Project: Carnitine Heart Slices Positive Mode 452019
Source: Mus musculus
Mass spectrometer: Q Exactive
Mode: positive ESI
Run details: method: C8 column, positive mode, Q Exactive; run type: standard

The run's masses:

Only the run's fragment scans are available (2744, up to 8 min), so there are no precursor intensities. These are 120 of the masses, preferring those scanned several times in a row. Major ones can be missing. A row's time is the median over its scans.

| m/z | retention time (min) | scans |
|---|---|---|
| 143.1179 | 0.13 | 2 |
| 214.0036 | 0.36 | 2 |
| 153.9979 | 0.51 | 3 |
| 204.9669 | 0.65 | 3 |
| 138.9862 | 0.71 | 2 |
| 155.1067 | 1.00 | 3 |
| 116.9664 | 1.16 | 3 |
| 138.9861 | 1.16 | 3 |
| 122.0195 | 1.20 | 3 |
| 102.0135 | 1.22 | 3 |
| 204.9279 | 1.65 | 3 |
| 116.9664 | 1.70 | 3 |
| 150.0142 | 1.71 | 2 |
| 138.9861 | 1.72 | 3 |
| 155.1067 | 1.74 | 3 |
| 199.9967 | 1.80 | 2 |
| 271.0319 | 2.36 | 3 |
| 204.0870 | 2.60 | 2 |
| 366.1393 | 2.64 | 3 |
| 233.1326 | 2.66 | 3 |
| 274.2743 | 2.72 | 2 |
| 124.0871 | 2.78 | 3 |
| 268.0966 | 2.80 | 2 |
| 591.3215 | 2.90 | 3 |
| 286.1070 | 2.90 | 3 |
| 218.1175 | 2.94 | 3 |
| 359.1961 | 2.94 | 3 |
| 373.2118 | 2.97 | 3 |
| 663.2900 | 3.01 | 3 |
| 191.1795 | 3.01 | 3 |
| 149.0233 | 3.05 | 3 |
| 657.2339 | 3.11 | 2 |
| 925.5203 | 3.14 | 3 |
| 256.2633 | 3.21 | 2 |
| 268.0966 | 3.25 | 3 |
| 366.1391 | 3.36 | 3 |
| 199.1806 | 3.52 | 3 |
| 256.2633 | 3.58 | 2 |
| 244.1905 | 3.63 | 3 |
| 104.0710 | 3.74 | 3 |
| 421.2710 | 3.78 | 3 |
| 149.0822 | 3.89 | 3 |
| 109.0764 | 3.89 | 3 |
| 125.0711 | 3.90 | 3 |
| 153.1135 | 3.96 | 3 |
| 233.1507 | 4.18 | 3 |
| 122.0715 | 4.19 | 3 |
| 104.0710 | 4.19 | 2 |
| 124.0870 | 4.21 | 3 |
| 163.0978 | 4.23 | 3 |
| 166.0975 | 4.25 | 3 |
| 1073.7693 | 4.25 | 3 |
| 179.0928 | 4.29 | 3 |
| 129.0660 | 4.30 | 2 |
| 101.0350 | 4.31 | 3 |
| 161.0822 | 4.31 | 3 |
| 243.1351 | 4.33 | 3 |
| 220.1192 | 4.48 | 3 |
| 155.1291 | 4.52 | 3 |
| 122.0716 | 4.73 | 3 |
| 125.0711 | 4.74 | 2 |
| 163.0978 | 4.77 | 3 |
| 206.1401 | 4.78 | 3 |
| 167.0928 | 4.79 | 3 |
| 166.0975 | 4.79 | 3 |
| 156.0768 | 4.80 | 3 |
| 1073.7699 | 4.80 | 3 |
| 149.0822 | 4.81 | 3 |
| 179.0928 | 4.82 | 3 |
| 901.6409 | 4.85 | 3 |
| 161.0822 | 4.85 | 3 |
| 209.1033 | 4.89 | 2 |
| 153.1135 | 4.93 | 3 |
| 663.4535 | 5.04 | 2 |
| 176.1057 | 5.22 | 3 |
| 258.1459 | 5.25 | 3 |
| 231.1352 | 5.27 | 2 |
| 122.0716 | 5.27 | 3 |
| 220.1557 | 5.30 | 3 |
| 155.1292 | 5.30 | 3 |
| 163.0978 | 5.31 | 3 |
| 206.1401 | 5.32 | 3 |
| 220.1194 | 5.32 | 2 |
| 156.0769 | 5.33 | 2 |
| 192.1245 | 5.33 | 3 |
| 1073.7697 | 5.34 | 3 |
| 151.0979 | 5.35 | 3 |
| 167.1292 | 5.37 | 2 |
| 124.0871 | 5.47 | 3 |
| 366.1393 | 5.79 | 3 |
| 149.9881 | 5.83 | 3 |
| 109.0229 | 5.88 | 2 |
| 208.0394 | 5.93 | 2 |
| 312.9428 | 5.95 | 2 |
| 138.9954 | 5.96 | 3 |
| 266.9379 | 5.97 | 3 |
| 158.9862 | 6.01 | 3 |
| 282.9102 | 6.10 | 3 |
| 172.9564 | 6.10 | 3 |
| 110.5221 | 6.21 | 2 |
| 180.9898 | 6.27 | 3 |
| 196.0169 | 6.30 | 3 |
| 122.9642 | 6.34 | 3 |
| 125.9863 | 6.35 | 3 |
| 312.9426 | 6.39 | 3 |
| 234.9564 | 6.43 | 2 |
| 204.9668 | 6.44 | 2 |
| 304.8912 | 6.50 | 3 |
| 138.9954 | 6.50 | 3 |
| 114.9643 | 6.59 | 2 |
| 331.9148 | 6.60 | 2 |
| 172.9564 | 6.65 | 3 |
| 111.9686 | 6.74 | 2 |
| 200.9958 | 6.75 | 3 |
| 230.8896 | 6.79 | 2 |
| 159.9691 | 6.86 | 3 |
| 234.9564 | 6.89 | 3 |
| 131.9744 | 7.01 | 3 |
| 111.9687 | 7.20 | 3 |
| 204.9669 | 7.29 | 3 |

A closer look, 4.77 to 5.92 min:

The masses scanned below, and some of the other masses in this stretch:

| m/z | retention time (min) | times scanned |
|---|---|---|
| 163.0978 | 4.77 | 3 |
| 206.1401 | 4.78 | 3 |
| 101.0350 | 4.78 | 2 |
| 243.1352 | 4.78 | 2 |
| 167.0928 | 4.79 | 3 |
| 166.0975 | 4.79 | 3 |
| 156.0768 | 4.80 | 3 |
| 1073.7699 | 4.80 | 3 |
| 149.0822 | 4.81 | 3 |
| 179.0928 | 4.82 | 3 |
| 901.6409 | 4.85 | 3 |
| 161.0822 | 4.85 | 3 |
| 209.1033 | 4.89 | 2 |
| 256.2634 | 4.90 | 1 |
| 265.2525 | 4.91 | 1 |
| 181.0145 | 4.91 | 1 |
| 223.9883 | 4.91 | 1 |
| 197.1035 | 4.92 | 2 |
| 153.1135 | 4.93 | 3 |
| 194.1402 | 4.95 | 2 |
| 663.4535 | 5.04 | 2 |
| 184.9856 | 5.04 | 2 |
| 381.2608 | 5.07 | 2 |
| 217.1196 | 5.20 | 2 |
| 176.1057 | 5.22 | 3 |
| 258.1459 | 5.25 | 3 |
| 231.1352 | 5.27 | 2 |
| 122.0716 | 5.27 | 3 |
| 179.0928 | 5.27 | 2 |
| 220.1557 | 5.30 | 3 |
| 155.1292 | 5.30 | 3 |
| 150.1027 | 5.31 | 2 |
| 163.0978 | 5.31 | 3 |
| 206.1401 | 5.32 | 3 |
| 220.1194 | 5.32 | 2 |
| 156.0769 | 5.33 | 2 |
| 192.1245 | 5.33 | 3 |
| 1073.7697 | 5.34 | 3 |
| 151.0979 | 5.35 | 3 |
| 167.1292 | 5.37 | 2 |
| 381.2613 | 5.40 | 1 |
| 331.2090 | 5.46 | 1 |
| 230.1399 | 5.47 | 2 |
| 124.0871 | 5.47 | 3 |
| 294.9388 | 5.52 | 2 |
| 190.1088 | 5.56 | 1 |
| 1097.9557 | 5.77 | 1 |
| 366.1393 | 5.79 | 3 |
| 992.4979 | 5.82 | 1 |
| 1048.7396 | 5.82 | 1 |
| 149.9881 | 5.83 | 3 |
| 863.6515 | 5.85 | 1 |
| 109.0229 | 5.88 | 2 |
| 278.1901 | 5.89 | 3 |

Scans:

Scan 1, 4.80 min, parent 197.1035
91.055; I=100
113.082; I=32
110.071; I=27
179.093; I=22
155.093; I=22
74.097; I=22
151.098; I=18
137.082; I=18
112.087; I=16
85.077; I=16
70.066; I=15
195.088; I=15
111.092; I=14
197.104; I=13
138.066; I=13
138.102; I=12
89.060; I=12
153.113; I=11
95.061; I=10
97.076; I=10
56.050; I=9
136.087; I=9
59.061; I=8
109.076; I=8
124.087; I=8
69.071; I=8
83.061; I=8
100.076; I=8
Ion C8H13N4O2+, likely [M+H]+ of C8H12N4O2; structure open. A better scan would help confirm this.
Fragment ions: 56.050: C3H6N+; 59.061: C2H7N2+; 69.071: C5H9+; 70.066: C4H8N+; 83.061: C4H7N2+; 85.077: C4H9N2+; 95.061: C5H7N2+; 97.076: C5H9N2+; 100.076: C5H10NO+; 109.076: C6H9N2+; 110.071: C5H8N3+; 111.092: C6H11N2+; 112.087: C5H10N3+; 113.082: C4H9N4+; 124.087: C6H10N3+; 136.087: C7H10N3+; 137.082: C6H9N4+; 138.066: C6H8N3O+; 138.102: C7H12N3+; 151.098: C7H11N4+; 153.113: C7H13N4+; 155.093: C6H11N4O+; 179.093: C8H11N4O+; 197.104: C8H13N4O2+ precursor

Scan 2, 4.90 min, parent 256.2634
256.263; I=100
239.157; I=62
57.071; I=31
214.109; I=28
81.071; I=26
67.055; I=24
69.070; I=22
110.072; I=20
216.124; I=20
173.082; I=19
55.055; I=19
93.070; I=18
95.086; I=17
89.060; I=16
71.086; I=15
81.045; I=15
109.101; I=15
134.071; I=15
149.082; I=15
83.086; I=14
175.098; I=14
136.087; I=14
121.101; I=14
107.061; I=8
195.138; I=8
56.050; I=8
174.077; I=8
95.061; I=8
Tentative composition C16H34NO+. A better scan would help confirm this.

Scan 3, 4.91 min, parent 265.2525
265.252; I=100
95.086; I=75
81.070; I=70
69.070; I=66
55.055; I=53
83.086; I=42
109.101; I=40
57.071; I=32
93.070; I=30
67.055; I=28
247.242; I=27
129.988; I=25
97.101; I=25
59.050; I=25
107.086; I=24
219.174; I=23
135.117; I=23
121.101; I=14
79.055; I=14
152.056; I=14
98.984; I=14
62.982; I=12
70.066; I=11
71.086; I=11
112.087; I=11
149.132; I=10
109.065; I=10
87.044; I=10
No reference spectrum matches. Formula: undetermined. Mass differences fit H2O to 247.242. By mass alone: 135.117 C10H15+, 121.101 C9H13+, 109.101 C8H13+, 109.065 C7H9O+, 107.086 C8H11+, 97.101 C7H13+, 95.086 C7H11+, 93.070 C7H9+, 81.070 C6H9+.

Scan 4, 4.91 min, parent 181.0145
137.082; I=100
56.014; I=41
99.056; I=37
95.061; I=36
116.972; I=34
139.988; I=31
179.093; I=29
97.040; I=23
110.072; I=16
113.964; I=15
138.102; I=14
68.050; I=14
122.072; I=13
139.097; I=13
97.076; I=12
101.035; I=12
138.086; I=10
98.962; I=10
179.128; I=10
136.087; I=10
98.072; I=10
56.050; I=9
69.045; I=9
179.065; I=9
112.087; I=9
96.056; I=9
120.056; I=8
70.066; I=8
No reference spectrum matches. Formula: undetermined. By mass alone: 101.035 C3H5N2O2+.

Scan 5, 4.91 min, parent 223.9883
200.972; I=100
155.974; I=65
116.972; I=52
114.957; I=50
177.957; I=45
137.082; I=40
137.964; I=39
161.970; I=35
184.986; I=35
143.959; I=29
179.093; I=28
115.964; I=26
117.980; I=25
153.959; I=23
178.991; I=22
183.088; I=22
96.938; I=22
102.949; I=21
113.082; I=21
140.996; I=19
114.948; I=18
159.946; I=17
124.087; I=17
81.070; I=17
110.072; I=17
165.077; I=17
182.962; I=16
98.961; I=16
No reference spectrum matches. Formula: undetermined.

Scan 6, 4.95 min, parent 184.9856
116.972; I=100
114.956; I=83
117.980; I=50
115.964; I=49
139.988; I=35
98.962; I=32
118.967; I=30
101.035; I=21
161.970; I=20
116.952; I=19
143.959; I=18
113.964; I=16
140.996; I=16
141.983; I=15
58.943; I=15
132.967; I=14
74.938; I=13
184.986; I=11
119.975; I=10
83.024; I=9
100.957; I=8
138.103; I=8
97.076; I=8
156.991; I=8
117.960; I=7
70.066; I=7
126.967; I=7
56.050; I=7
Likely inorganic or metal-containing ion.

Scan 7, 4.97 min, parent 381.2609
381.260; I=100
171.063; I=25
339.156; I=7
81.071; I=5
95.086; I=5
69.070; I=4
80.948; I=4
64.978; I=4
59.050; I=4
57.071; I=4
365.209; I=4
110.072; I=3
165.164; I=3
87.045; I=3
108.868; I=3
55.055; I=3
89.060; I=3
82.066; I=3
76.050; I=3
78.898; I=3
Tentative composition C20H38NaO5+. Another ion of the same compound would help confirm this.
Fragment ions: 55.055: C4H7+; 57.071: C4H9+; 59.050: C3H7O+; 69.070: C5H9+; 81.071: C6H9+; 87.045: C4H7O2+; 95.086: C7H11+; 165.164: C12H21+; 171.063: C6H12NaO4+; 381.260: C20H38NaO5+ precursor

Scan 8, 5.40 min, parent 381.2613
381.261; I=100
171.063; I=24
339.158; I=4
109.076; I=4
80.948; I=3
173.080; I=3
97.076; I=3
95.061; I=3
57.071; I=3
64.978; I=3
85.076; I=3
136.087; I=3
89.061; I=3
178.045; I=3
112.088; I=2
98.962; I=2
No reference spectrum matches. Formula: undetermined. By mass alone: 136.087 C7H10N3+, 97.076 C5H9N2+, 95.061 C5H7N2+, 85.076 C4H9N2+.

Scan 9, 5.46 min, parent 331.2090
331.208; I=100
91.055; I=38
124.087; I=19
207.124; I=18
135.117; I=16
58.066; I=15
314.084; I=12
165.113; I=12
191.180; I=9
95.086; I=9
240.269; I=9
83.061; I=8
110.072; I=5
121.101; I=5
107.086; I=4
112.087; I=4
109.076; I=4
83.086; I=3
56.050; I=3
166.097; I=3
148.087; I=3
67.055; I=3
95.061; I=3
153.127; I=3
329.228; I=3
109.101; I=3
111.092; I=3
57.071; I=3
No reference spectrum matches. Formula: undetermined. By mass alone: 166.097 C8H12N3O+, 165.113 C8H13N4+, 153.127 C10H17O+, 148.087 C8H10N3+, 135.117 C10H15+, 124.087 C6H10N3+, 121.101 C9H13+, 112.087 C5H10N3+, 111.092 C6H11N2+, 110.072 C5H8N3+, 109.101 C8H13+, 109.076 C6H9N2+, 107.086 C8H11+, 95.086 C7H11+, 95.061 C5H7N2+, 91.055 C7H7+, 83.086 C6H11+, 83.061 C4H7N2+. Often a marker: 91.055 (benzyl or tropylium); isomers are possible.

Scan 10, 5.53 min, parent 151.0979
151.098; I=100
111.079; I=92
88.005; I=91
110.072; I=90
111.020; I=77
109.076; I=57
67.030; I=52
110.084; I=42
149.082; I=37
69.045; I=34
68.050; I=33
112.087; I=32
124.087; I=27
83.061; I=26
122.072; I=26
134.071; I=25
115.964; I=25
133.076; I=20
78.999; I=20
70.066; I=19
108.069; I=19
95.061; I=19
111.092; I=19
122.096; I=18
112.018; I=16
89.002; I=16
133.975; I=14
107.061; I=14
The ion is C7H11N4+.
Fragment ions: 67.030: C3H3N2+; 68.050: C4H6N+; 69.045: C3H5N2+; 70.066: C4H8N+; 83.061: C4H7N2+; 95.061: C5H7N2+; 107.061: C6H7N2+; 108.069: C6H8N2+•; 109.076: C6H9N2+; 110.072: C5H8N3+; 111.092: C6H11N2+; 112.087: C5H10N3+; 122.072: C6H8N3+; 124.087: C6H10N3+; 134.071: C7H8N3+; 151.098: C7H11N4+ precursor

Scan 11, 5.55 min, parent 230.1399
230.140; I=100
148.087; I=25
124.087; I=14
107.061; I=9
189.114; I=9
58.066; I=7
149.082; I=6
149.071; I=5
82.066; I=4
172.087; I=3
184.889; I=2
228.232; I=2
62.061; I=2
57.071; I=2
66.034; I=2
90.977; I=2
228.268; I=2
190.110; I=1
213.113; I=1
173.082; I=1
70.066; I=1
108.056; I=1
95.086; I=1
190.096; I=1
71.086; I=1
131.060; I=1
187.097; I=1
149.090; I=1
The ion is C12H16N5+. Likely class: Diazines.
Fragment ions: 57.071: C4H9+; 58.066: C3H8N+; 66.034: C4H4N+; 70.066: C4H8N+; 82.066: C5H8N+; 107.061: C6H7N2+; 108.056: C5H6N3+; 124.087: C6H10N3+; 148.087: C8H10N3+; 149.071: C6H7N5+•; 149.082: C7H9N4+; 172.087: C10H10N3+; 173.082: C9H9N4+; 189.114: C10H13N4+; 190.110: C9H12N5+; 213.113: C12H13N4+; 230.140: C12H16N5+ precursor

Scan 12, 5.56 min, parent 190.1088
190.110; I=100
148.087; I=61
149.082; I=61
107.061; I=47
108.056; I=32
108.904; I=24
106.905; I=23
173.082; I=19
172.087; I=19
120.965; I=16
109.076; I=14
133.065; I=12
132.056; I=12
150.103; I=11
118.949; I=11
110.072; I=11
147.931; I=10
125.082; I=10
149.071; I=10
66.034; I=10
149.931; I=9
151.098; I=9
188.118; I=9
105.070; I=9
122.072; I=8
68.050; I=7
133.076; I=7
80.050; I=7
The ion is C9H12N5+.
Fragment ions: 66.034: C4H4N+; 68.050: C4H6N+; 80.050: C5H6N+; 107.061: C6H7N2+; 108.056: C5H6N3+; 109.076: C6H9N2+; 110.072: C5H8N3+; 122.072: C6H8N3+; 125.082: C5H9N4+; 132.056: C7H6N3+; 133.076: C8H9N2+; 148.087: C8H10N3+; 149.082: C7H9N4+; 150.103: C8H12N3+; 151.098: C7H11N4+; 173.082: C9H9N4+; 190.110: C9H12N5+ precursor

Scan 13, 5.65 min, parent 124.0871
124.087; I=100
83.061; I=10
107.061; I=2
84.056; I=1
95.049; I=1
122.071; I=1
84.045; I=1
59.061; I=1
The ion is C6H10N3+.
Fragment ions: 59.061: C2H7N2+; 83.061: C4H7N2+; 84.056: C3H6N3+; 107.061: C6H7N2+; 124.087: C6H10N3+ precursor

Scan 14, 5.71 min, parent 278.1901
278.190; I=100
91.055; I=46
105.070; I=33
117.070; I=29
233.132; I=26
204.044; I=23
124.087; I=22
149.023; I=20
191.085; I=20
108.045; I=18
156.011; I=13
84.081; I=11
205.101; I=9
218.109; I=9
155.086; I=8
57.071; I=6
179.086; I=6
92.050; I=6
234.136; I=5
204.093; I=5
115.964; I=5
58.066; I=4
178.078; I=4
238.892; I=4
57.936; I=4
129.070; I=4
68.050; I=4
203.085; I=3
The ion is C20H24N+. Likely class: Dibenzocycloheptenes.
Fragment ions: 57.071: C4H9+; 58.066: C3H8N+; 68.050: C4H6N+; 84.081: C5H10N+; 91.055: C7H7+; 92.050: C6H6N+; 105.070: C8H9+; 117.070: C9H9+; 129.070: C10H9+; 155.086: C12H11+; 179.086: C14H11+; 191.085: C15H11+; 204.093: C16H12+•; 205.101: C16H13+; 218.109: C17H14+•; 233.132: C18H17+; 278.190: C20H24N+ precursor

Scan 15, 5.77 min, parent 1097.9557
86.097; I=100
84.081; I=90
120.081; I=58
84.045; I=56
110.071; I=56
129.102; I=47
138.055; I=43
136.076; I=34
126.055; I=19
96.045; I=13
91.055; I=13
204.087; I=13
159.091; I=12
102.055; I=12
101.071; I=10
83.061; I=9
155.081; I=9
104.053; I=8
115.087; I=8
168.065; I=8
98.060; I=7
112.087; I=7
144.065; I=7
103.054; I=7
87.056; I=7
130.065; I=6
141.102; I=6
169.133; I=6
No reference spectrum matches. Formula: undetermined. By mass alone: 169.133 C9H17N2O+, 159.091 C10H11N2+, 141.102 C7H13N2O+, 138.055 C7H8NO2+, 136.076 C8H10NO+, 130.065 C9H8N+, 129.102 C6H13N2O+, 126.055 C6H8NO2+, 120.081 C8H10N+, 115.087 C5H11N2O+, 112.087 C5H10N3+, 110.071 C5H8N3+, 103.054 C8H7+, 102.055 C4H8NO2+, 101.071 C4H9N2O+, 98.060 C5H8NO+, 96.045 C5H6NO+, 91.055 C7H7+, 87.056 C3H7N2O+, 86.097 C5H12N+, 84.081 C5H10N+, 84.045 C4H6NO+, 83.061 C4H7N2+. Often a marker: 136.076 (tyrosine immonium), 120.081 (phenylalanine immonium), 110.071 (histidine immonium); isomers are possible.

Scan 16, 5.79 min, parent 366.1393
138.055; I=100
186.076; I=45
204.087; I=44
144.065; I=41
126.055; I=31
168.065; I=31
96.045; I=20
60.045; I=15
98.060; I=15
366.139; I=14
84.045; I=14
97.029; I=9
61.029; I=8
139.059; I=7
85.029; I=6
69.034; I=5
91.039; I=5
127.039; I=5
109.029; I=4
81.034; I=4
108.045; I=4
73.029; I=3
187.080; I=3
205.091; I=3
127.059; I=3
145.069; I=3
The ion is C14H24NO10+. Likely class: Organooxygen compounds.
Fragment ions: 60.045: C2H6NO+; 61.029: C2H5O2+; 69.034: C4H5O+; 84.045: C4H6NO+; 85.029: C4H5O2+; 91.039: C3H7O3+; 96.045: C5H6NO+; 97.029: C5H5O2+; 98.060: C5H8NO+; 126.055: C6H8NO2+; 127.039: C6H7O3+; 138.055: C7H8NO2+; 144.065: C6H10NO3+; 168.065: C8H10NO3+; 186.076: C8H12NO4+; 204.087: C8H14NO5+; 366.139: C14H24NO10+ precursor

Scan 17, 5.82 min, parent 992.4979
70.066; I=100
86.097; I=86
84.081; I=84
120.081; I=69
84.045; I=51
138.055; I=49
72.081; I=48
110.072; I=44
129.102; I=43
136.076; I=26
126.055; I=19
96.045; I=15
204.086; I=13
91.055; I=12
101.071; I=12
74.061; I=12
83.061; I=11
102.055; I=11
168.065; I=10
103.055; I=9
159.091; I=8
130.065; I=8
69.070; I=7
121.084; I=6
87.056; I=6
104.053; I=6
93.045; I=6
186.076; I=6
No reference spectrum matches. Formula: undetermined. By mass alone: 168.065 C8H10NO3+, 159.091 C10H11N2+, 138.055 C7H8NO2+, 136.076 C8H10NO+, 130.065 C9H8N+, 129.102 C6H13N2O+, 126.055 C6H8NO2+, 120.081 C8H10N+, 110.072 C5H8N3+, 103.055 C8H7+, 102.055 C4H8NO2+, 101.071 C4H9N2O+, 96.045 C5H6NO+, 93.045 C5H5N2+, 91.055 C7H7+, 87.056 C3H7N2O+, 86.097 C5H12N+, 84.081 C5H10N+, 84.045 C4H6NO+, 83.061 C4H7N2+. Often a marker: 136.076 (tyrosine immonium), 120.081 (phenylalanine immonium), 110.072 (histidine immonium); isomers are possible.

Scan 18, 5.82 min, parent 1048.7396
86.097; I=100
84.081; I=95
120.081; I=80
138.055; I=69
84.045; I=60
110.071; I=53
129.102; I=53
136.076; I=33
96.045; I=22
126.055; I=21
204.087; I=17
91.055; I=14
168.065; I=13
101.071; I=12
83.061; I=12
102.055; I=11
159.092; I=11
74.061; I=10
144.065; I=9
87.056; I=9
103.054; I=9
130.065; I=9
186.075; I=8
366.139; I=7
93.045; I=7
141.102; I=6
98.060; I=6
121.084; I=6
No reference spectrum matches. Formula: undetermined. By mass alone: 168.065 C8H10NO3+, 159.092 C10H11N2+, 144.065 C6H10NO3+, 141.102 C7H13N2O+, 138.055 C7H8NO2+, 136.076 C8H10NO+, 130.065 C9H8N+, 129.102 C6H13N2O+, 126.055 C6H8NO2+, 120.081 C8H10N+, 110.071 C5H8N3+, 103.054 C8H7+, 102.055 C4H8NO2+, 101.071 C4H9N2O+, 98.060 C5H8NO+, 96.045 C5H6NO+, 93.045 C5H5N2+, 91.055 C7H7+, 87.056 C3H7N2O+, 86.097 C5H12N+, 84.081 C5H10N+, 84.045 C4H6NO+, 83.061 C4H7N2+, 74.061 C3H8NO+. Often a marker: 136.076 (tyrosine immonium), 120.081 (phenylalanine immonium), 110.071 (histidine immonium); isomers are possible.

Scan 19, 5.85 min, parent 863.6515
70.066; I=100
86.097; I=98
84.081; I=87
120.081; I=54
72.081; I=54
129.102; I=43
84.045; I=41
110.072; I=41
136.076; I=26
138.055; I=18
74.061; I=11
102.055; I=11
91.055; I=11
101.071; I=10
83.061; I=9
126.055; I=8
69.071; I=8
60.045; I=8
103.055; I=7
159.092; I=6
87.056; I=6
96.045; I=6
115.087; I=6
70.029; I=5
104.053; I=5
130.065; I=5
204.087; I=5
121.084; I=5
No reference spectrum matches. Formula: undetermined. By mass alone: 159.092 C10H11N2+, 138.055 C7H8NO2+, 136.076 C8H10NO+, 130.065 C9H8N+, 129.102 C6H13N2O+, 126.055 C6H8NO2+, 120.081 C8H10N+, 115.087 C5H11N2O+, 110.072 C5H8N3+, 103.055 C8H7+, 102.055 C4H8NO2+, 101.071 C4H9N2O+, 96.045 C5H6NO+, 91.055 C7H7+, 87.056 C3H7N2O+, 86.097 C5H12N+, 84.081 C5H10N+, 84.045 C4H6NO+. Often a marker: 136.076 (tyrosine immonium), 120.081 (phenylalanine immonium), 110.072 (histidine immonium); isomers are possible.

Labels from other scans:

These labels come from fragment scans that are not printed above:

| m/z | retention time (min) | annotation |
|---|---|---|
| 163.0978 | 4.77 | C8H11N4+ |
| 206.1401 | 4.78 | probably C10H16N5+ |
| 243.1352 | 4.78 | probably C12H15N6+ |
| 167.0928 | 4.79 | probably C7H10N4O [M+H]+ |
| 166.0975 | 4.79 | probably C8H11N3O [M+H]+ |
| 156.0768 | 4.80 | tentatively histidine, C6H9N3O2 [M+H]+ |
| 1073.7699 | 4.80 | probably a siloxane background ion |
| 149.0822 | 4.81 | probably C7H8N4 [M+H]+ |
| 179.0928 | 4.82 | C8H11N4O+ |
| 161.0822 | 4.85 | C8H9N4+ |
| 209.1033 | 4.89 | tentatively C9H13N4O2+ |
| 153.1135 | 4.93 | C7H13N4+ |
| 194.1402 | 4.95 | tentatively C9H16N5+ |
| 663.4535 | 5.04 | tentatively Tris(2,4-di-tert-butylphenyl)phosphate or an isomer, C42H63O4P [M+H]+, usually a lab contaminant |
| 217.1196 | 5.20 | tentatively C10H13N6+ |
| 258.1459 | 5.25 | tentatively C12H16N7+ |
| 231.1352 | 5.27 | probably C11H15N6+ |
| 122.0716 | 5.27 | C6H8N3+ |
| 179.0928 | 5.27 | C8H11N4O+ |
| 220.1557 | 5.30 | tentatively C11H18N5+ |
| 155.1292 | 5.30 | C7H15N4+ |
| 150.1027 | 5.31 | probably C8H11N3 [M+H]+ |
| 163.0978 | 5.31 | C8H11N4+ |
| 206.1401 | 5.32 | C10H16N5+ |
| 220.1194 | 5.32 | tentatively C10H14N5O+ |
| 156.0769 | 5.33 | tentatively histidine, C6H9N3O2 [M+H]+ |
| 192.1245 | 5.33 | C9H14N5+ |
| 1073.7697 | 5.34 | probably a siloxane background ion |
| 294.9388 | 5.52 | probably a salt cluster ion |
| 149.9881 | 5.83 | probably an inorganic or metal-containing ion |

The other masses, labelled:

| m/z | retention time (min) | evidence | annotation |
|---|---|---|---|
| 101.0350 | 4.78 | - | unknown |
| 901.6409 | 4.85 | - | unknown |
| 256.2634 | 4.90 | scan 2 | tentatively C16H34NO+ |
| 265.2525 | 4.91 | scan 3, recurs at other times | unknown (perhaps background, or a peak's tail) |
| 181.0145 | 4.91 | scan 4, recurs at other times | unknown (perhaps background, or a peak's tail) |
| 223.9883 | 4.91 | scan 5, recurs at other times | unknown (perhaps background, or a peak's tail) |
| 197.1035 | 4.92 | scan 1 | probably C8H12N4O2 [M+H]+ |
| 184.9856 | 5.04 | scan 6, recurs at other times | probably an inorganic or metal-containing ion (perhaps background, or a peak's tail) |
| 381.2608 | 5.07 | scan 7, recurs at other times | tentatively C20H38NaO5+ (perhaps background, or a peak's tail) |
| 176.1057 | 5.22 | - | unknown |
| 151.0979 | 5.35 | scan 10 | C7H11N4+ |
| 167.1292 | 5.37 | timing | probably [M+NH4]+ of the molecule that gives 150.1027 (C8H11N3) |
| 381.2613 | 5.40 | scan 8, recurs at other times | unknown (perhaps background, or a peak's tail) |
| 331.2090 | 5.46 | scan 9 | unknown |
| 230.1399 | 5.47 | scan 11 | C12H16N5+ |
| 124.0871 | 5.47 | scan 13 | C6H10N3+ |
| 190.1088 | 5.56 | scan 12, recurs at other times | C9H12N5+ (perhaps background, or a peak's tail) |
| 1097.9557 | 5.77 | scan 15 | unknown |
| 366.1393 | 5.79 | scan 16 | C14H24NO10+ |
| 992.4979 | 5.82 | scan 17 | unknown |
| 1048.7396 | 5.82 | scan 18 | unknown |
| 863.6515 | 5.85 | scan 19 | unknown |
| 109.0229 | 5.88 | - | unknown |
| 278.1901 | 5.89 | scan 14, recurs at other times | C20H24N+ (perhaps background, or a peak's tail) |

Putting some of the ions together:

- At 5.31 min, 2 masses probably come from one molecule, C8H11N3: 150.1027 [M+H]+ and 167.1292 [M+NH4]+.